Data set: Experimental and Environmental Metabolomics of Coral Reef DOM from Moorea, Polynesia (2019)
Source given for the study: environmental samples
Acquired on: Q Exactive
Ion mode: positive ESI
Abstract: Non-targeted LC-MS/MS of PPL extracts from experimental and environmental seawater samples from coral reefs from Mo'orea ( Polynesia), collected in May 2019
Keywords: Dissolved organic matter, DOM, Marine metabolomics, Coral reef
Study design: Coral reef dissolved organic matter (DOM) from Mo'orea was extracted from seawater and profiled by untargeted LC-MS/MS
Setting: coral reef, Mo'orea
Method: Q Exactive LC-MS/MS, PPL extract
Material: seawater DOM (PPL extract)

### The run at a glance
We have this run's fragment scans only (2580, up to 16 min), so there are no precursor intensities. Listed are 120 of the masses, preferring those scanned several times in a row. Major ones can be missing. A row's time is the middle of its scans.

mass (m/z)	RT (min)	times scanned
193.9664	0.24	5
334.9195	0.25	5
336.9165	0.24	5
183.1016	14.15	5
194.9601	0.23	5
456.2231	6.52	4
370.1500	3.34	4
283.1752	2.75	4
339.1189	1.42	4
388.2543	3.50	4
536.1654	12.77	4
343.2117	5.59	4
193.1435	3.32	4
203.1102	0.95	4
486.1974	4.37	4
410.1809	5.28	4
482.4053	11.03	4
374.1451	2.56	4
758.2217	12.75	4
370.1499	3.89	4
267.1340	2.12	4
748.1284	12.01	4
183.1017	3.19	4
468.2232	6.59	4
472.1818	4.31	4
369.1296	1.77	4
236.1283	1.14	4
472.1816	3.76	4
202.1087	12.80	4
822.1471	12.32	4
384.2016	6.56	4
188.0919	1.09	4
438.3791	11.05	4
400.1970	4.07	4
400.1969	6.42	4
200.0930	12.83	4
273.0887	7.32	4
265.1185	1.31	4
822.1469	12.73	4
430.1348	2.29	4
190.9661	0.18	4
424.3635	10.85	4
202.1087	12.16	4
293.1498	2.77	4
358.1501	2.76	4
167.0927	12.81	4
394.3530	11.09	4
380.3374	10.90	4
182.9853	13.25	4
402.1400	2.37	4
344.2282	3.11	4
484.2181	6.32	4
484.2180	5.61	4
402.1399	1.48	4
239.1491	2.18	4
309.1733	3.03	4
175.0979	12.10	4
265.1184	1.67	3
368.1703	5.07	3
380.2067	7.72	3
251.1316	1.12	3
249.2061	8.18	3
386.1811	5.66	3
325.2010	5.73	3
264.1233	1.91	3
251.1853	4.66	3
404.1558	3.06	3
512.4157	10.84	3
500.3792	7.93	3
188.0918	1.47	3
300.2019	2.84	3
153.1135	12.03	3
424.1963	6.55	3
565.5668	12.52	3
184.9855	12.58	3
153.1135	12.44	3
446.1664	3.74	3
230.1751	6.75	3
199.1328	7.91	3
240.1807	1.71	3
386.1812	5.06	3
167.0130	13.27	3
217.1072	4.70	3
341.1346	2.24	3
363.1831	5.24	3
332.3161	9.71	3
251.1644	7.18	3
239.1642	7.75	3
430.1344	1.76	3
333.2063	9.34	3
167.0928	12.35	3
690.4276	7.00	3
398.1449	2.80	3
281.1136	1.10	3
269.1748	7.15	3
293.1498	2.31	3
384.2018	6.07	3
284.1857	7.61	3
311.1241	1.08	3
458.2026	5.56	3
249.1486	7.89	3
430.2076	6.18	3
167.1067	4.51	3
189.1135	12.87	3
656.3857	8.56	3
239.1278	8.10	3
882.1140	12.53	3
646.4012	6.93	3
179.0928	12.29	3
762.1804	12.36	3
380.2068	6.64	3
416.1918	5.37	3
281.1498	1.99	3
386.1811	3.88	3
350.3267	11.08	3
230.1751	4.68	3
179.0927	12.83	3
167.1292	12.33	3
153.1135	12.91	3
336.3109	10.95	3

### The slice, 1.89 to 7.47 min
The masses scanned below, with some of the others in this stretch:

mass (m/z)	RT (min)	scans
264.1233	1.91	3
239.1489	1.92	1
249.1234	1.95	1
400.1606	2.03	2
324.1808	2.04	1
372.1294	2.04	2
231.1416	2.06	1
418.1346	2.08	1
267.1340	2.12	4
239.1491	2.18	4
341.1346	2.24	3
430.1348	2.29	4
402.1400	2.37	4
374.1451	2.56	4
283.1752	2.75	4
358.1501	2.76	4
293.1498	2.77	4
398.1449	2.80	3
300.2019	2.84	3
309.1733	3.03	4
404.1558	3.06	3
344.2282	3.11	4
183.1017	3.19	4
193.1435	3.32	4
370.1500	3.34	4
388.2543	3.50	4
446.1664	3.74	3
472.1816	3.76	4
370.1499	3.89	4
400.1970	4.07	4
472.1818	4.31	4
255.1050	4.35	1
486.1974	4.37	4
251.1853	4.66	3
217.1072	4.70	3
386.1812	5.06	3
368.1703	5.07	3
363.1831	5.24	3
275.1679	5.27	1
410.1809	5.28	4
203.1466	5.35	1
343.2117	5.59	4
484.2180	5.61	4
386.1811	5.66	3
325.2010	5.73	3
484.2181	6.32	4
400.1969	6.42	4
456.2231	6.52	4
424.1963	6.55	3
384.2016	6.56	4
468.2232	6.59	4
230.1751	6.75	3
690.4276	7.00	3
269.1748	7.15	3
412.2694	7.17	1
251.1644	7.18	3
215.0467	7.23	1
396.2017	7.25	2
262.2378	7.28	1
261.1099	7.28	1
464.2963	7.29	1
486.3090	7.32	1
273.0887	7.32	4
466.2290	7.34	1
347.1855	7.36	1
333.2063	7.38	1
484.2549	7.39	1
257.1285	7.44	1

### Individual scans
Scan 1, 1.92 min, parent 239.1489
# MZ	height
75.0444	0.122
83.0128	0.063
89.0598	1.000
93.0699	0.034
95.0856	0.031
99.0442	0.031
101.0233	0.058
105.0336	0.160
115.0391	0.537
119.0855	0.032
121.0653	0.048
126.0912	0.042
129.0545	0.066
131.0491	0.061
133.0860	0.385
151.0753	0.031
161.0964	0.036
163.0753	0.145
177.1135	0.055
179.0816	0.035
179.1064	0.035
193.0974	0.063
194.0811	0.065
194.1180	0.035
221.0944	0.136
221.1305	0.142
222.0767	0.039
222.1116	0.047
Formula candidates: C10H23O6+, score 0.62. Top candidate: [M+H]+ of C10H22O6. If C10H23O6+: assigned product ions: 133.0860 C6H13O3+, 129.0545 C6H9O3+, 121.0653 C8H9O+, 115.0391 C5H7O3+, 105.0336 C7H5O+, 101.0233 C4H5O3+, 89.0598 C4H9O2+, 83.0128 C4H3O2+, 75.0444 C3H7O2+.

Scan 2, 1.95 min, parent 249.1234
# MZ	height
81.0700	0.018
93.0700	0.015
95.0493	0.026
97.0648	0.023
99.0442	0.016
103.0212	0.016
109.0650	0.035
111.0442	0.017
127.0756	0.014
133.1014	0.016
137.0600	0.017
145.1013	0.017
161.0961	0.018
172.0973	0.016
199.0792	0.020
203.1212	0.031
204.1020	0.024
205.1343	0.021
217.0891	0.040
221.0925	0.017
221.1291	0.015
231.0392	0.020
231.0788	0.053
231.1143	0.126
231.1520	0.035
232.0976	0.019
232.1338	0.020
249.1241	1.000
Tentative composition C13H17N2O3+.
Fragment ions: 81.0700 = C6H9+ (loss of C7H8N2O3); 93.0700 = C7H9+ (loss of C6H8N2O3); 95.0493 = C6H7O+ (loss of C7H10N2O2); 97.0648 = C6H9O+ (loss of C7H8N2O2); 99.0442 = C5H7O2+ (loss of C8H10N2O); 109.0650 = C7H9O+ (loss of C6H8N2O2); 111.0442 = C6H7O2+ (loss of C7H10N2O); 127.0756 = C7H11O2+ (loss of C6H6N2O); 133.1014 = C10H13+ (loss of C3H4N2O3); 137.0600 = C8H9O2+ (loss of C5H8N2O); 145.1013 = C11H13+ (loss of C2H4N2O3); 161.0961 = C11H13O+ (loss of C2H4N2O2); 172.0973 = C8H14NO3+ (loss of C5H3N); 204.1020 = C12H14NO2+ (loss of CH3NO); 205.1343 = C12H17N2O+ (loss of CO2); 221.0925 = C11H13N2O3+ (loss of C2H4); 221.1291 = C12H17N2O2+ (loss of CO); 232.0976 = C13H14NO3+ (loss of NH3); 249.1241 = C13H17N2O3+ (precursor)

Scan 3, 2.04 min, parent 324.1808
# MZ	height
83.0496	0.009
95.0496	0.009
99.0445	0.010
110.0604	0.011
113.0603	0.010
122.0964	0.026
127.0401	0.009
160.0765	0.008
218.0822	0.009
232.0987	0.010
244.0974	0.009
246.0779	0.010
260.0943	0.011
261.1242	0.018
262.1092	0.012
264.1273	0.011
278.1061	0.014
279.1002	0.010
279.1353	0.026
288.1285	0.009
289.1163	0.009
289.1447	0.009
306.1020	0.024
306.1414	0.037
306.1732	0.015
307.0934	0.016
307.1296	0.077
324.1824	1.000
Tentative composition C17H26NO5+. A better scan would help confirm this.

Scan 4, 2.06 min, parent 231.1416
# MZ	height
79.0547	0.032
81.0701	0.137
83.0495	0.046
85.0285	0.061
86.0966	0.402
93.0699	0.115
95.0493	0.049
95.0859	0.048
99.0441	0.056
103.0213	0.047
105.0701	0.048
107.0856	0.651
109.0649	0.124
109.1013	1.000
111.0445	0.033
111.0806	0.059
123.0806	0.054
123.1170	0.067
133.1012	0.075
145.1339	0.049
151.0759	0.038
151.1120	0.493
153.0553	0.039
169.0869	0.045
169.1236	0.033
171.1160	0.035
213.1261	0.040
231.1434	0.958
By mass alone: 123.1170 C9H15+, 111.0806 C7H11O+, 109.1013 C8H13+, 99.0441 C5H7O2+, 85.0285 C4H5O2+, 81.0701 C6H9+.

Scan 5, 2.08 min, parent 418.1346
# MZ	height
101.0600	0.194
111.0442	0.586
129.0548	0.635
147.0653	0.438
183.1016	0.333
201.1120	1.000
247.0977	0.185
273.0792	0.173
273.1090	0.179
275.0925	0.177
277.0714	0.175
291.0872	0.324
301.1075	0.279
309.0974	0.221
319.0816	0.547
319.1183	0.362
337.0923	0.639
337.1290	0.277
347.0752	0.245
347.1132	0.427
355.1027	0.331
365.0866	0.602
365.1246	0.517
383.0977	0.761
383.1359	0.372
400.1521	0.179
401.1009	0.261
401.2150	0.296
Ion C17H24NO11+, likely [M+NH4]+ of C17H20O11; structure open.
Fragment ions: 101.0600 = C5H9O2+; 111.0442 = C6H7O2+; 129.0548 = C6H9O3+; 147.0653 = C6H11O4+; 183.1016 = C10H15O3+; 201.1120 = C10H17O4+; 247.0977 = C14H15O4+ (loss of C3H9NO7); 275.0925 = C15H15O5+; 277.0714 = C14H13O6+; 291.0872 = C15H15O6+; 309.0974 = C15H17O7+ (loss of C2H7NO4); 319.0816 = C16H15O7+; 337.0923 = C16H17O8+; 355.1027 = C16H19O9+ (loss of CH5NO2); 365.0866 = C17H17O9+ (loss of 2 H2O + NH3); 383.0977 = C17H19O10+ (loss of H2O + NH3)

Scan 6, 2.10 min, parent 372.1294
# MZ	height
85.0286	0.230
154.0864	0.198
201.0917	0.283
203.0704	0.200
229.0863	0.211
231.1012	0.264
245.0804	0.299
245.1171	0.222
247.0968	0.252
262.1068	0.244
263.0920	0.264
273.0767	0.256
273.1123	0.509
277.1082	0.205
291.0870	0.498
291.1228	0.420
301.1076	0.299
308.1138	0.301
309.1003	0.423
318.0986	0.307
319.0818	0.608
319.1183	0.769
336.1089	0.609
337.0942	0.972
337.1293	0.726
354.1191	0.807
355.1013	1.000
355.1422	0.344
Ion formula C16H22NO9+; adduct and structure open.
Fragment ions: 85.0286 = C4H5O2+; 154.0864 = C8H12NO2+; 201.0917 = C13H13O2+ (loss of C3H9NO7); 203.0704 = C12H11O3+ (loss of C4H11NO6); 229.0863 = C14H13O3+; 231.1012 = C14H15O3+ (loss of C2H7NO6); 245.0804 = C14H13O4+; 245.1171 = C15H17O3+ (loss of CH5NO6); 247.0968 = C14H15O4+ (loss of C2H7NO5); 262.1068 = C14H16NO4+ (loss of C2H6O5); 263.0920 = C14H15O5+ (loss of C2H7NO4); 273.0767 = C15H13O5+; 277.1082 = C15H17O5+ (loss of CH5NO4); 291.0870 = C15H15O6+; 308.1138 = C15H18NO6+ (loss of CH2O2 + H2O); 318.0986 = C16H16NO6+ (loss of 3 H2O); 319.0818 = C16H15O7+ (loss of 2 H2O + NH3); 336.1089 = C16H18NO7+ (loss of 2 H2O); 354.1191 = C16H20NO8+ (loss of H2O)

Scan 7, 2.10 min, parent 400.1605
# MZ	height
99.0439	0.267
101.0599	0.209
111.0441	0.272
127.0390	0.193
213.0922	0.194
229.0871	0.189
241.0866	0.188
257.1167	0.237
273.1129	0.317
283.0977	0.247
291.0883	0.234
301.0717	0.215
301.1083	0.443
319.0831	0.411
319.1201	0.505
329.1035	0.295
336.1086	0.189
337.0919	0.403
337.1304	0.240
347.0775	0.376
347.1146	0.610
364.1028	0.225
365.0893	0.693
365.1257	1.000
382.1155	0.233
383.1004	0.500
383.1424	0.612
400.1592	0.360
Ion formula C18H26NO9+; adduct and structure open. A better scan would help confirm this.

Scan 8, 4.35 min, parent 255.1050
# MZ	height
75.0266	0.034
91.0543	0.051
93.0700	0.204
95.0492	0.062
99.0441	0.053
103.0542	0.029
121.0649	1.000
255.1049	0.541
Ion C13H19O3S+, likely [M]+ of C13H19O3S; structure open.
Fragment ions: 91.0543 = C7H7+ (loss of C6H12O3S); 93.0700 = C7H9+ (loss of C6H10O3S); 95.0492 = C6H7O+ (loss of C7H12O2S); 99.0441 = C5H7O2+ (loss of C8H12OS); 121.0649 = C8H9O+ (loss of C5H10O2S); 255.1049 = C13H19O3S+ (precursor)
Ranked candidates for C13H19O3S [M]+: C[S+](C)CCC(=O)OCCc1ccc(O)cc1 (in silico): 16%; none of these: 84%

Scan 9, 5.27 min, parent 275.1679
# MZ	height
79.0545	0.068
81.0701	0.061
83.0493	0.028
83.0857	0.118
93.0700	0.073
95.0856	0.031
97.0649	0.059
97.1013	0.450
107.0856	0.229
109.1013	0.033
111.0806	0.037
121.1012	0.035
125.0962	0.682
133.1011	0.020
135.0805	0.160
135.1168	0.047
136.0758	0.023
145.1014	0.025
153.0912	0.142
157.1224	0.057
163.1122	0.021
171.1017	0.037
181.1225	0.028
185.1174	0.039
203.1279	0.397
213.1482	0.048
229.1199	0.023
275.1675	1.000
Tentative composition C13H24NO5+. What was isolated is the M+1 isotope of that ion.

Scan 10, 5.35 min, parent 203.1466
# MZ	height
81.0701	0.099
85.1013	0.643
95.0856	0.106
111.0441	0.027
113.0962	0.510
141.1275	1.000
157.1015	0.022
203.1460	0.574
Ion C11H23OS+, likely [M]+ of C11H23OS; structure open.
Fragment ions: 81.0701 = C6H9+; 85.1013 = C6H13+ (loss of C5H10OS); 95.0856 = C7H11+; 113.0962 = C7H13O+ (loss of C4H10S); 141.1275 = C9H17O+ (loss of C2H6S); 203.1460 = C11H23OS+ (precursor)
Ranked candidates for C11H23OS [M]+: CCCCCCC(=O)CC[S+](C)C (in silico): 20%; none of these: 80%

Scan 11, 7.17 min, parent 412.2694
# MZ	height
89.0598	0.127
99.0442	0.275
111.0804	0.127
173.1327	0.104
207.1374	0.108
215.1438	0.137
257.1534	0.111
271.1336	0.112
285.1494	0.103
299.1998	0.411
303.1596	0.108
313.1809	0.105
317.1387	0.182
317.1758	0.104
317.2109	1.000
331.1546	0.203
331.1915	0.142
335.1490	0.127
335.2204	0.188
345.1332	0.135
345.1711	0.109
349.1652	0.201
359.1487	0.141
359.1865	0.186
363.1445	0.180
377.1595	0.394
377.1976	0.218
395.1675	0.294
Ion formula C22H38NO6+; adduct and structure open. A better scan would help confirm this.

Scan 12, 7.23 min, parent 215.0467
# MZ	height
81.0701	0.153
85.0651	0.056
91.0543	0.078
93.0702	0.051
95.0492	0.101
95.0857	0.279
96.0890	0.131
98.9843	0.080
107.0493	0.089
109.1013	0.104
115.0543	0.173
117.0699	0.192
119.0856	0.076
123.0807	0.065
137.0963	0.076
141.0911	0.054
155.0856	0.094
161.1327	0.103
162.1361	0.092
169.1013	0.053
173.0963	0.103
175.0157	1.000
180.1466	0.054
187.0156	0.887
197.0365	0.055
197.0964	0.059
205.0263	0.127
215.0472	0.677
Ion C9H12O4P+, likely [M+H]+ of C9H11O4P; structure open.
Fragment ions: 81.0701 = C6H9+ (loss of C3H3O4P); 85.0651 = C5H9O+ (loss of C4H3O3P); 91.0543 = C7H7+ (loss of C2H5O4P); 93.0702 = C7H9+ (loss of C2H3O4P); 95.0492 = C6H7O+ (loss of C3H5O3P); 95.0857 = C7H11+ (loss of C2HO4P); 98.9843 = H4O4P+ (loss of C9H8); 107.0493 = C7H7O+ (loss of C2H5O3P); 115.0543 = C9H7+; 117.0699 = C9H9+ (loss of H3PO4); 119.0856 = C9H11+ (loss of HO4P); 123.0807 = C8H11O+ (loss of CHO3P); 175.0157 = C6H8O4P+ (loss of C3H4); 187.0156 = C7H8O4P+ (loss of C2H4); 197.0365 = C9H10O3P+ (loss of H2O); 215.0472 = C9H12O4P+ (precursor)

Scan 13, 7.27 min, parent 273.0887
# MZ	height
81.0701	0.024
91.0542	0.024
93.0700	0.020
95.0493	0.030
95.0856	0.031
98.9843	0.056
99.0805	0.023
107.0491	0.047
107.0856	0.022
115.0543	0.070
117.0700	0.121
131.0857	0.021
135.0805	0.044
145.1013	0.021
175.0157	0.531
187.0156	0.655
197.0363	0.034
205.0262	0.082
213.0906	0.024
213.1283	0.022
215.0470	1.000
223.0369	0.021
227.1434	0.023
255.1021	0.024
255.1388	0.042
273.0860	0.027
Tentative composition C14H18KO3+. This ion alone may not settle the call.
Fragment ions: 98.9843 = C2H4KO2+ (loss of C12H14O); 107.0491 = C7H7O+ (loss of C7H11KO2); 115.0543 = C9H7+ (loss of C5H11KO3); 117.0700 = C9H9+ (loss of C5H9KO3); 135.0805 = C9H11O+ (loss of C5H7KO2); 175.0157 = C8H8KO2+ (loss of C6H10O); 187.0156 = C9H8KO2+ (loss of C5H10O); 205.0262 = C9H10KO3+ (loss of C5H8); 215.0470 = C11H12KO2+ (loss of C3H6O); 273.0860 = C14H18KO3+ (precursor)

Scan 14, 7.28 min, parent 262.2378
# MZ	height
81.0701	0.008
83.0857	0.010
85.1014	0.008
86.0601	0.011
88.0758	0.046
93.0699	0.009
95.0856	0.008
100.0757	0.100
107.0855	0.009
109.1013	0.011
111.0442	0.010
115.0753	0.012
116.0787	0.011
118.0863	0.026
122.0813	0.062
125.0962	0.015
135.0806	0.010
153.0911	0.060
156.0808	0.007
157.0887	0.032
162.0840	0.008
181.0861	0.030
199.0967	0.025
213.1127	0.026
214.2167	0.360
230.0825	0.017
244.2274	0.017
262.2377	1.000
Tentative composition C14H32NO3+.
Fragment ions: 88.0758 = C4H10NO+ (loss of C10H22O2); 100.0757 = C5H10NO+; 118.0863 = C5H12NO2+ (loss of C9H20O); 122.0813 = C4H12NO3+ (loss of C10H20); 125.0962 = C8H13O+; 214.2167 = C13H28NO+ (loss of CH4O2); 244.2274 = C14H30NO2+ (loss of H2O); 262.2377 = C14H32NO3+ (precursor)

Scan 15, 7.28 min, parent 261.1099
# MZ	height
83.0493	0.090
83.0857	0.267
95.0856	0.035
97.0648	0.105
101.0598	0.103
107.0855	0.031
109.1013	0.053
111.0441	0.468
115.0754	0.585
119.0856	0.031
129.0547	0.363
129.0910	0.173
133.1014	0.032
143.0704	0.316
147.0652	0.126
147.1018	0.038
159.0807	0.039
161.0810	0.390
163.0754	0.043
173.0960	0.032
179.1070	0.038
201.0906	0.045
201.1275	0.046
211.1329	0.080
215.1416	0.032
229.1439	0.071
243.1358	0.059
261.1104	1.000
Ion C13H18NaO4+, likely [M+Na]+ of C13H18O4; structure open.
Fragment ions: 83.0493 = C5H7O+ (loss of C8H11NaO3); 83.0857 = C6H11+ (loss of C7H7NaO4); 95.0856 = C7H11+ (loss of C6H7NaO4); 97.0648 = C6H9O+ (loss of C7H9NaO3); 101.0598 = C5H9O2+ (loss of C8H9NaO2); 107.0855 = C8H11+ (loss of C5H7NaO4); 109.1013 = C8H13+ (loss of C5H5NaO4); 111.0441 = C6H7O2+ (loss of C7H11NaO2); 115.0754 = C6H11O2+ (loss of C7H7NaO2); 119.0856 = C9H11+ (loss of C4H7NaO4); 129.0547 = C6H9O3+ (loss of C7H9NaO); 129.0910 = C7H13O2+ (loss of C6H5NaO2); 133.1014 = C10H13+ (loss of C3H5NaO4); 143.0704 = C7H11O3+ (loss of C6H7NaO); 147.0652 = C6H11O4+ (loss of C7H7Na); 147.1018 = C7H15O3+ (loss of C6H3NaO); 159.0807 = C11H11O+; 161.0810 = C7H13O4+ (loss of C6H5Na); 163.0754 = C10H11O2+ (loss of C3H7NaO2); 173.0960 = C12H13O+; 179.1070 = C11H15O2+ (loss of C2H3NaO2); 201.0906 = C13H13O2+; 261.1104 = C13H18NaO4+ (precursor)

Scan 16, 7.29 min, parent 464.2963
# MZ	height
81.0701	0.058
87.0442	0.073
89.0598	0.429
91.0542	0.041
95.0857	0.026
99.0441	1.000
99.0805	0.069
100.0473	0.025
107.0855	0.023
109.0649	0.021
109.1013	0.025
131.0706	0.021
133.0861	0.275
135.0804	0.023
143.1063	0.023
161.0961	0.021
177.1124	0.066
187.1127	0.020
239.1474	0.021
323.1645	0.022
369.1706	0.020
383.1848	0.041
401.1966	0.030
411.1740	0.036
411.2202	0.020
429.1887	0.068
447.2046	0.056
By mass alone: 133.0861 C6H13O3+, 99.0805 C6H11O+, 99.0441 C5H7O2+, 89.0598 C4H9O2+, 87.0442 C4H7O2+, 81.0701 C6H9+.

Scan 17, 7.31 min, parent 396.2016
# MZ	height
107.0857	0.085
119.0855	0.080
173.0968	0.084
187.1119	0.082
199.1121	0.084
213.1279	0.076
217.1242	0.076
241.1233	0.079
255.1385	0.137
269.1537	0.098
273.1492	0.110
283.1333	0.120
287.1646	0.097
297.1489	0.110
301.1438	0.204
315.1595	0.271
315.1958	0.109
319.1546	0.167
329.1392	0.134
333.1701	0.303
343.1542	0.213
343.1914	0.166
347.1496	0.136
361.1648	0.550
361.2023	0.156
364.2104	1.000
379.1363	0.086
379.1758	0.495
Ion C20H30NO7+, likely [M+NH4]+ of C20H26O7; structure open.
Fragment ions: 107.0857 = C8H11+; 119.0855 = C9H11+; 173.0968 = C12H13O+; 187.1119 = C13H15O+; 199.1121 = C14H15O+ (loss of C6H15NO6); 213.1279 = C15H17O+ (loss of C5H13NO6); 255.1385 = C17H19O2+; 269.1537 = C18H21O2+; 273.1492 = C17H21O3+ (loss of C3H9NO4); 283.1333 = C18H19O3+; 287.1646 = C18H23O3+ (loss of C2H7NO4); 297.1489 = C19H21O3+; 301.1438 = C18H21O4+; 315.1595 = C19H23O4+; 319.1546 = C18H23O5+ (loss of C2H7NO2); 329.1392 = C19H21O5+; 333.1701 = C19H25O5+ (loss of CH5NO2); 343.1542 = C20H23O5+ (loss of 2 H2O + NH3); 347.1496 = C19H23O6+; 361.1648 = C20H25O6+ (loss of H2O + NH3); 379.1758 = C20H27O7+ (loss of NH3)

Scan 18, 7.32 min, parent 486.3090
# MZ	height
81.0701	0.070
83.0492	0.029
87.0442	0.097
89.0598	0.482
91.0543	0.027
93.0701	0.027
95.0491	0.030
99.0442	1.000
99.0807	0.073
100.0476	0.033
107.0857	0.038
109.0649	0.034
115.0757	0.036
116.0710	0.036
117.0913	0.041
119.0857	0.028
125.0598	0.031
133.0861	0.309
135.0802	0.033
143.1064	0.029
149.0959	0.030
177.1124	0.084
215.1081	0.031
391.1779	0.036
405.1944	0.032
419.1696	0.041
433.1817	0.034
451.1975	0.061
By mass alone: 133.0861 C6H13O3+, 99.0807 C6H11O+, 99.0442 C5H7O2+, 89.0598 C4H9O2+, 87.0442 C4H7O2+, 81.0701 C6H9+.

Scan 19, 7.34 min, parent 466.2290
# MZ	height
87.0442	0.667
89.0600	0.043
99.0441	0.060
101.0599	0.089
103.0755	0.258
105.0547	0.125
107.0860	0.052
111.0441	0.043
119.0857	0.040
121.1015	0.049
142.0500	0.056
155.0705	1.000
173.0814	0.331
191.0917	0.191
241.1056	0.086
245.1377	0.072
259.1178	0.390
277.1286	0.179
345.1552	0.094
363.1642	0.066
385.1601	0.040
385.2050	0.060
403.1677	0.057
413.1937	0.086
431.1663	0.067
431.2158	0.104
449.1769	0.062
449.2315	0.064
Likely CC(O)CC(=O)OC(C)CC(=O)OC(C)CC(=O)OC(C)CC(=O)OC(C)CC(=O)O (C20H32O11, [M+NH4]+). Class: Carboxylic acids and derivatives.
Fragment ions: 87.0442 = C4H7O2+; 89.0600 = C4H9O2+; 99.0441 = C5H7O2+; 101.0599 = C5H9O2+; 103.0755 = C5H11O2+; 105.0547 = C4H9O3+; 107.0860 = C8H11+; 111.0441 = C6H7O2+; 119.0857 = C9H11+; 121.1015 = C9H13+; 155.0705 = C8H11O3+; 173.0814 = C8H13O4+; 191.0917 = C8H15O5+; 245.1377 = C12H21O5+; 259.1178 = C12H19O6+; 277.1286 = C12H21O7+ (loss of C8H15NO4); 345.1552 = C16H25O8+ (loss of C4H11NO3); 363.1642 = C16H27O9+ (loss of C4H9NO2); 431.2158 = C20H33NO9+•
Ranked candidates for C20H32O11 [M+NH4]+: CC(O)CC(=O)OC(C)CC(=O)OC(C)CC(=O)OC(C)CC(=O)OC(C)CC(=O)O: 70%; none of these: 30%

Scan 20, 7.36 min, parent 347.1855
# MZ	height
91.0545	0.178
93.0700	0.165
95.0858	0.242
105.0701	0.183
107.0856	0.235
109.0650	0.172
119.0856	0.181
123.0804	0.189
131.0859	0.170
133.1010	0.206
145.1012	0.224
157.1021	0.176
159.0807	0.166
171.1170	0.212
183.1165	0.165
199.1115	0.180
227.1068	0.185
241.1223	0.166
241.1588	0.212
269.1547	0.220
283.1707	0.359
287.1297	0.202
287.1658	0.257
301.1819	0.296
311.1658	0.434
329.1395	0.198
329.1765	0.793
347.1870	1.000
Ion formula C20H27O5+; adduct and structure open.
Fragment ions: 91.0545 = C7H7+; 93.0700 = C7H9+; 95.0858 = C7H11+; 105.0701 = C8H9+; 107.0856 = C8H11+; 109.0650 = C7H9O+; 119.0856 = C9H11+; 123.0804 = C8H11O+; 131.0859 = C10H11+; 133.1010 = C10H13+; 145.1012 = C11H13+; 157.1021 = C12H13+ (loss of C8H14O5); 159.0807 = C11H11O+ (loss of C9H16O4); 171.1170 = C13H15+ (loss of C7H12O5); 183.1165 = C14H15+ (loss of C6H12O5); 199.1115 = C14H15O+ (loss of C6H12O4); 227.1068 = C15H15O2+ (loss of C5H12O3); 241.1223 = C16H17O2+ (loss of C4H10O3); 241.1588 = C17H21O+ (loss of C3H6O4); 269.1547 = C18H21O2+ (loss of C2H6O3); 347.1870 = C20H27O5+ (precursor)

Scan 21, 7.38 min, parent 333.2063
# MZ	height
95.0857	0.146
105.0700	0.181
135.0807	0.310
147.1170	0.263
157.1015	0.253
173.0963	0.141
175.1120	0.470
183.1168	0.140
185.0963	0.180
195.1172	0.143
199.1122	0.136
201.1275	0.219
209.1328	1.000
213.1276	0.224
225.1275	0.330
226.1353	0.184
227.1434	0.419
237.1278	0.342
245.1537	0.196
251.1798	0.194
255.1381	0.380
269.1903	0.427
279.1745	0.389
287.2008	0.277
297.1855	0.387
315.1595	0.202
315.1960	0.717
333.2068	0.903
Ion formula C20H29O4+; adduct and structure open.
Fragment ions: 95.0857 = C7H11+; 105.0700 = C8H9+; 135.0807 = C9H11O+ (loss of C11H18O3); 147.1170 = C11H15+ (loss of C9H14O4); 157.1015 = C12H13+ (loss of C8H16O4); 173.0963 = C12H13O+ (loss of C8H16O3); 175.1120 = C12H15O+ (loss of C8H14O3); 183.1168 = C14H15+ (loss of C6H14O4); 185.0963 = C13H13O+ (loss of C7H16O3); 199.1122 = C14H15O+ (loss of C6H14O3); 201.1275 = C14H17O+ (loss of C6H12O3); 213.1276 = C15H17O+ (loss of C5H12O3); 226.1353 = C16H18O+•; 227.1434 = C16H19O+ (loss of C4H10O3); 237.1278 = C17H17O+; 245.1537 = C16H21O2+ (loss of C4H8O2); 251.1798 = C19H23+; 255.1381 = C17H19O2+; 269.1903 = C19H25O+ (loss of CH2O2 + H2O); 279.1745 = C20H23O+ (loss of 3 H2O); 287.2008 = C19H27O2+ (loss of CH2O2); 297.1855 = C20H25O2+ (loss of 2 H2O); 315.1960 = C20H27O3+ (loss of H2O); 333.2068 = C20H29O4+ (precursor)

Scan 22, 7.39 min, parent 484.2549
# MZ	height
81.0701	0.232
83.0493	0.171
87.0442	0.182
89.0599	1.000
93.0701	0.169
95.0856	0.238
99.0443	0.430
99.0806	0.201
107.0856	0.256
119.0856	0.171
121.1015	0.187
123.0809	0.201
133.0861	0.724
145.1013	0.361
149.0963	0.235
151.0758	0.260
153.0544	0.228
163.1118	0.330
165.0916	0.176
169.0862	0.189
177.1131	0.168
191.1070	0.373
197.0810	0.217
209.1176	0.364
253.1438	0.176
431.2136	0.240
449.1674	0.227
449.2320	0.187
Ion C24H38NO9+, likely [M+NH4]+ of C24H34O9; structure open.
Fragment ions: 81.0701 = C6H9+; 83.0493 = C5H7O+; 87.0442 = C4H7O2+; 89.0599 = C4H9O2+; 93.0701 = C7H9+; 95.0856 = C7H11+; 99.0443 = C5H7O2+; 99.0806 = C6H11O+; 107.0856 = C8H11+; 119.0856 = C9H11+; 121.1015 = C9H13+; 123.0809 = C8H11O+; 133.0861 = C6H13O3+; 145.1013 = C11H13+; 149.0963 = C10H13O+; 151.0758 = C9H11O2+; 153.0544 = C8H9O3+; 163.1118 = C11H15O+; 165.0916 = C10H13O2+; 169.0862 = C9H13O3+; 177.1131 = C8H17O4+; 191.1070 = C12H15O2+; 197.0810 = C10H13O4+; 209.1176 = C12H17O3+; 253.1438 = C14H21O4+

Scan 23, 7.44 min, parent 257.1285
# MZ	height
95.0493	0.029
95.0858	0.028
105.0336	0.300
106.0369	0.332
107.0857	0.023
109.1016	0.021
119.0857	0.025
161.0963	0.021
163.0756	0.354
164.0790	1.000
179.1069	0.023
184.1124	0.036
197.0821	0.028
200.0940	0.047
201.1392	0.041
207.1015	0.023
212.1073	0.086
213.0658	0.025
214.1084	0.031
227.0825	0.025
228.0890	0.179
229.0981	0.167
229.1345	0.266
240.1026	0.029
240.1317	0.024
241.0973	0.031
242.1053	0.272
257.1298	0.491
Ion formula C15H17N2O2+; adduct and structure open.
Fragment ions: 105.0336 = C7H5O+ (loss of C8H12N2O); 163.0756 = C10H11O2+ (loss of C5H6N2); 201.1392 = C13H17N2+ (loss of C2O2); 212.1073 = C14H14NO+ (loss of CH3NO); 228.0890 = C13H12N2O2+•; 229.0981 = C13H13N2O2+ (loss of C2H4); 229.1345 = C14H17N2O+ (loss of CO); 242.1053 = C14H14N2O2+•; 257.1298 = C15H17N2O2+ (precursor)

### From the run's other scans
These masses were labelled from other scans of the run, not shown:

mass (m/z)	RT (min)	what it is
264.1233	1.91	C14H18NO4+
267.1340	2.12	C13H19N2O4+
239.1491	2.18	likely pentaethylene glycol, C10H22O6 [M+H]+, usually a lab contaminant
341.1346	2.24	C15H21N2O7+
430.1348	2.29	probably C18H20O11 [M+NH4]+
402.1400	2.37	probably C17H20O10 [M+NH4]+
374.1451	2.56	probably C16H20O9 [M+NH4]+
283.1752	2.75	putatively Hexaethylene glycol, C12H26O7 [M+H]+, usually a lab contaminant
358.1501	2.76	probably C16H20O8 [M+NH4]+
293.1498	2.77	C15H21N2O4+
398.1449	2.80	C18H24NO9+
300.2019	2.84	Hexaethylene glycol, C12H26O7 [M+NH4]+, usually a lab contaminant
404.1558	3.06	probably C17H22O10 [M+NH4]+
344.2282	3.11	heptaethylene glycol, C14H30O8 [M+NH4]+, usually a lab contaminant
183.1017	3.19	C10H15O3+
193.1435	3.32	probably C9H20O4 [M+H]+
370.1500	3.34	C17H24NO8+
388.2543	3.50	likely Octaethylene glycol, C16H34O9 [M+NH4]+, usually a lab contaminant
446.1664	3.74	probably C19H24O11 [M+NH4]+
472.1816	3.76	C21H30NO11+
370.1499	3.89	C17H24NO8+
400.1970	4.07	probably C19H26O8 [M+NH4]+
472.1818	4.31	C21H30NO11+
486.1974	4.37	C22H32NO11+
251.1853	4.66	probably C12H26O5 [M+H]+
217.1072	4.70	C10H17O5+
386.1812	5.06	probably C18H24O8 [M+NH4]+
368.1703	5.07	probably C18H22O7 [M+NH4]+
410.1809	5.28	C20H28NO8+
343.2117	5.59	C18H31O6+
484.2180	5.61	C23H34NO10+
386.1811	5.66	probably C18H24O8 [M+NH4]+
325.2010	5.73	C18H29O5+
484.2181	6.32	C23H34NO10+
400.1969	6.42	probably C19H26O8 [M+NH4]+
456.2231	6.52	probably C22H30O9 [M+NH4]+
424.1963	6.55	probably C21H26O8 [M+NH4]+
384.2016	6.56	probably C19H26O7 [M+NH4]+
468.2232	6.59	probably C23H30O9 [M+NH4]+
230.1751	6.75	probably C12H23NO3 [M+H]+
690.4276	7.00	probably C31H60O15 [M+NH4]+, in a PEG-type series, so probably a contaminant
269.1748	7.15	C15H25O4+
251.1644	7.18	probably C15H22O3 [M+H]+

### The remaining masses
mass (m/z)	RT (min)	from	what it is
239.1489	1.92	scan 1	unassigned
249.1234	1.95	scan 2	tentatively C13H17N2O3+
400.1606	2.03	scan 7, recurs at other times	probably C18H26NO9+ (perhaps background, or a peak's tail)
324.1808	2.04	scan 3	tentatively C17H26NO5+
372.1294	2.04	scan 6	C16H22NO9+
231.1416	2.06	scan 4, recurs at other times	unassigned (perhaps background, or a peak's tail)
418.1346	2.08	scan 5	probably C17H20O11 [M+NH4]+
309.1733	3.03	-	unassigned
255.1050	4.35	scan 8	probably C13H19O3S [M]+
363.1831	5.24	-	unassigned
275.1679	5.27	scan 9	perhaps an isotope peak of C13H24NO5+
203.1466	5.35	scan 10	probably C11H23OS [M]+
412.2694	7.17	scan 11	probably C22H38NO6+
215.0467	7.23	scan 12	probably C9H11O4P [M+H]+
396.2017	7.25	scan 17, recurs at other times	probably C20H26O7 [M+NH4]+ (perhaps background, or a peak's tail)
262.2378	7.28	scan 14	tentatively C14H32NO3+
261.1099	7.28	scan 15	probably C13H18O4 [M+Na]+
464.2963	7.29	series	probably an ethoxylated polymer, one of a series with steps of C2H4O
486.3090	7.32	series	probably an ethoxylated polymer, one of a series with steps of C2H4O
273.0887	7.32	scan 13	tentatively C14H18KO3+
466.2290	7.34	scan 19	likely CC(O)CC(=O)OC(C)CC(=O)OC(C)CC(=O)OC(C)CC(=O)OC(C)CC(=O)O, C20H32O11 [M+NH4]+
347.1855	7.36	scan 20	C20H27O5+
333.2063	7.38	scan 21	C20H29O4+
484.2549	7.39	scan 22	probably C24H34O9 [M+NH4]+
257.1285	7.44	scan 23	C15H17N2O2+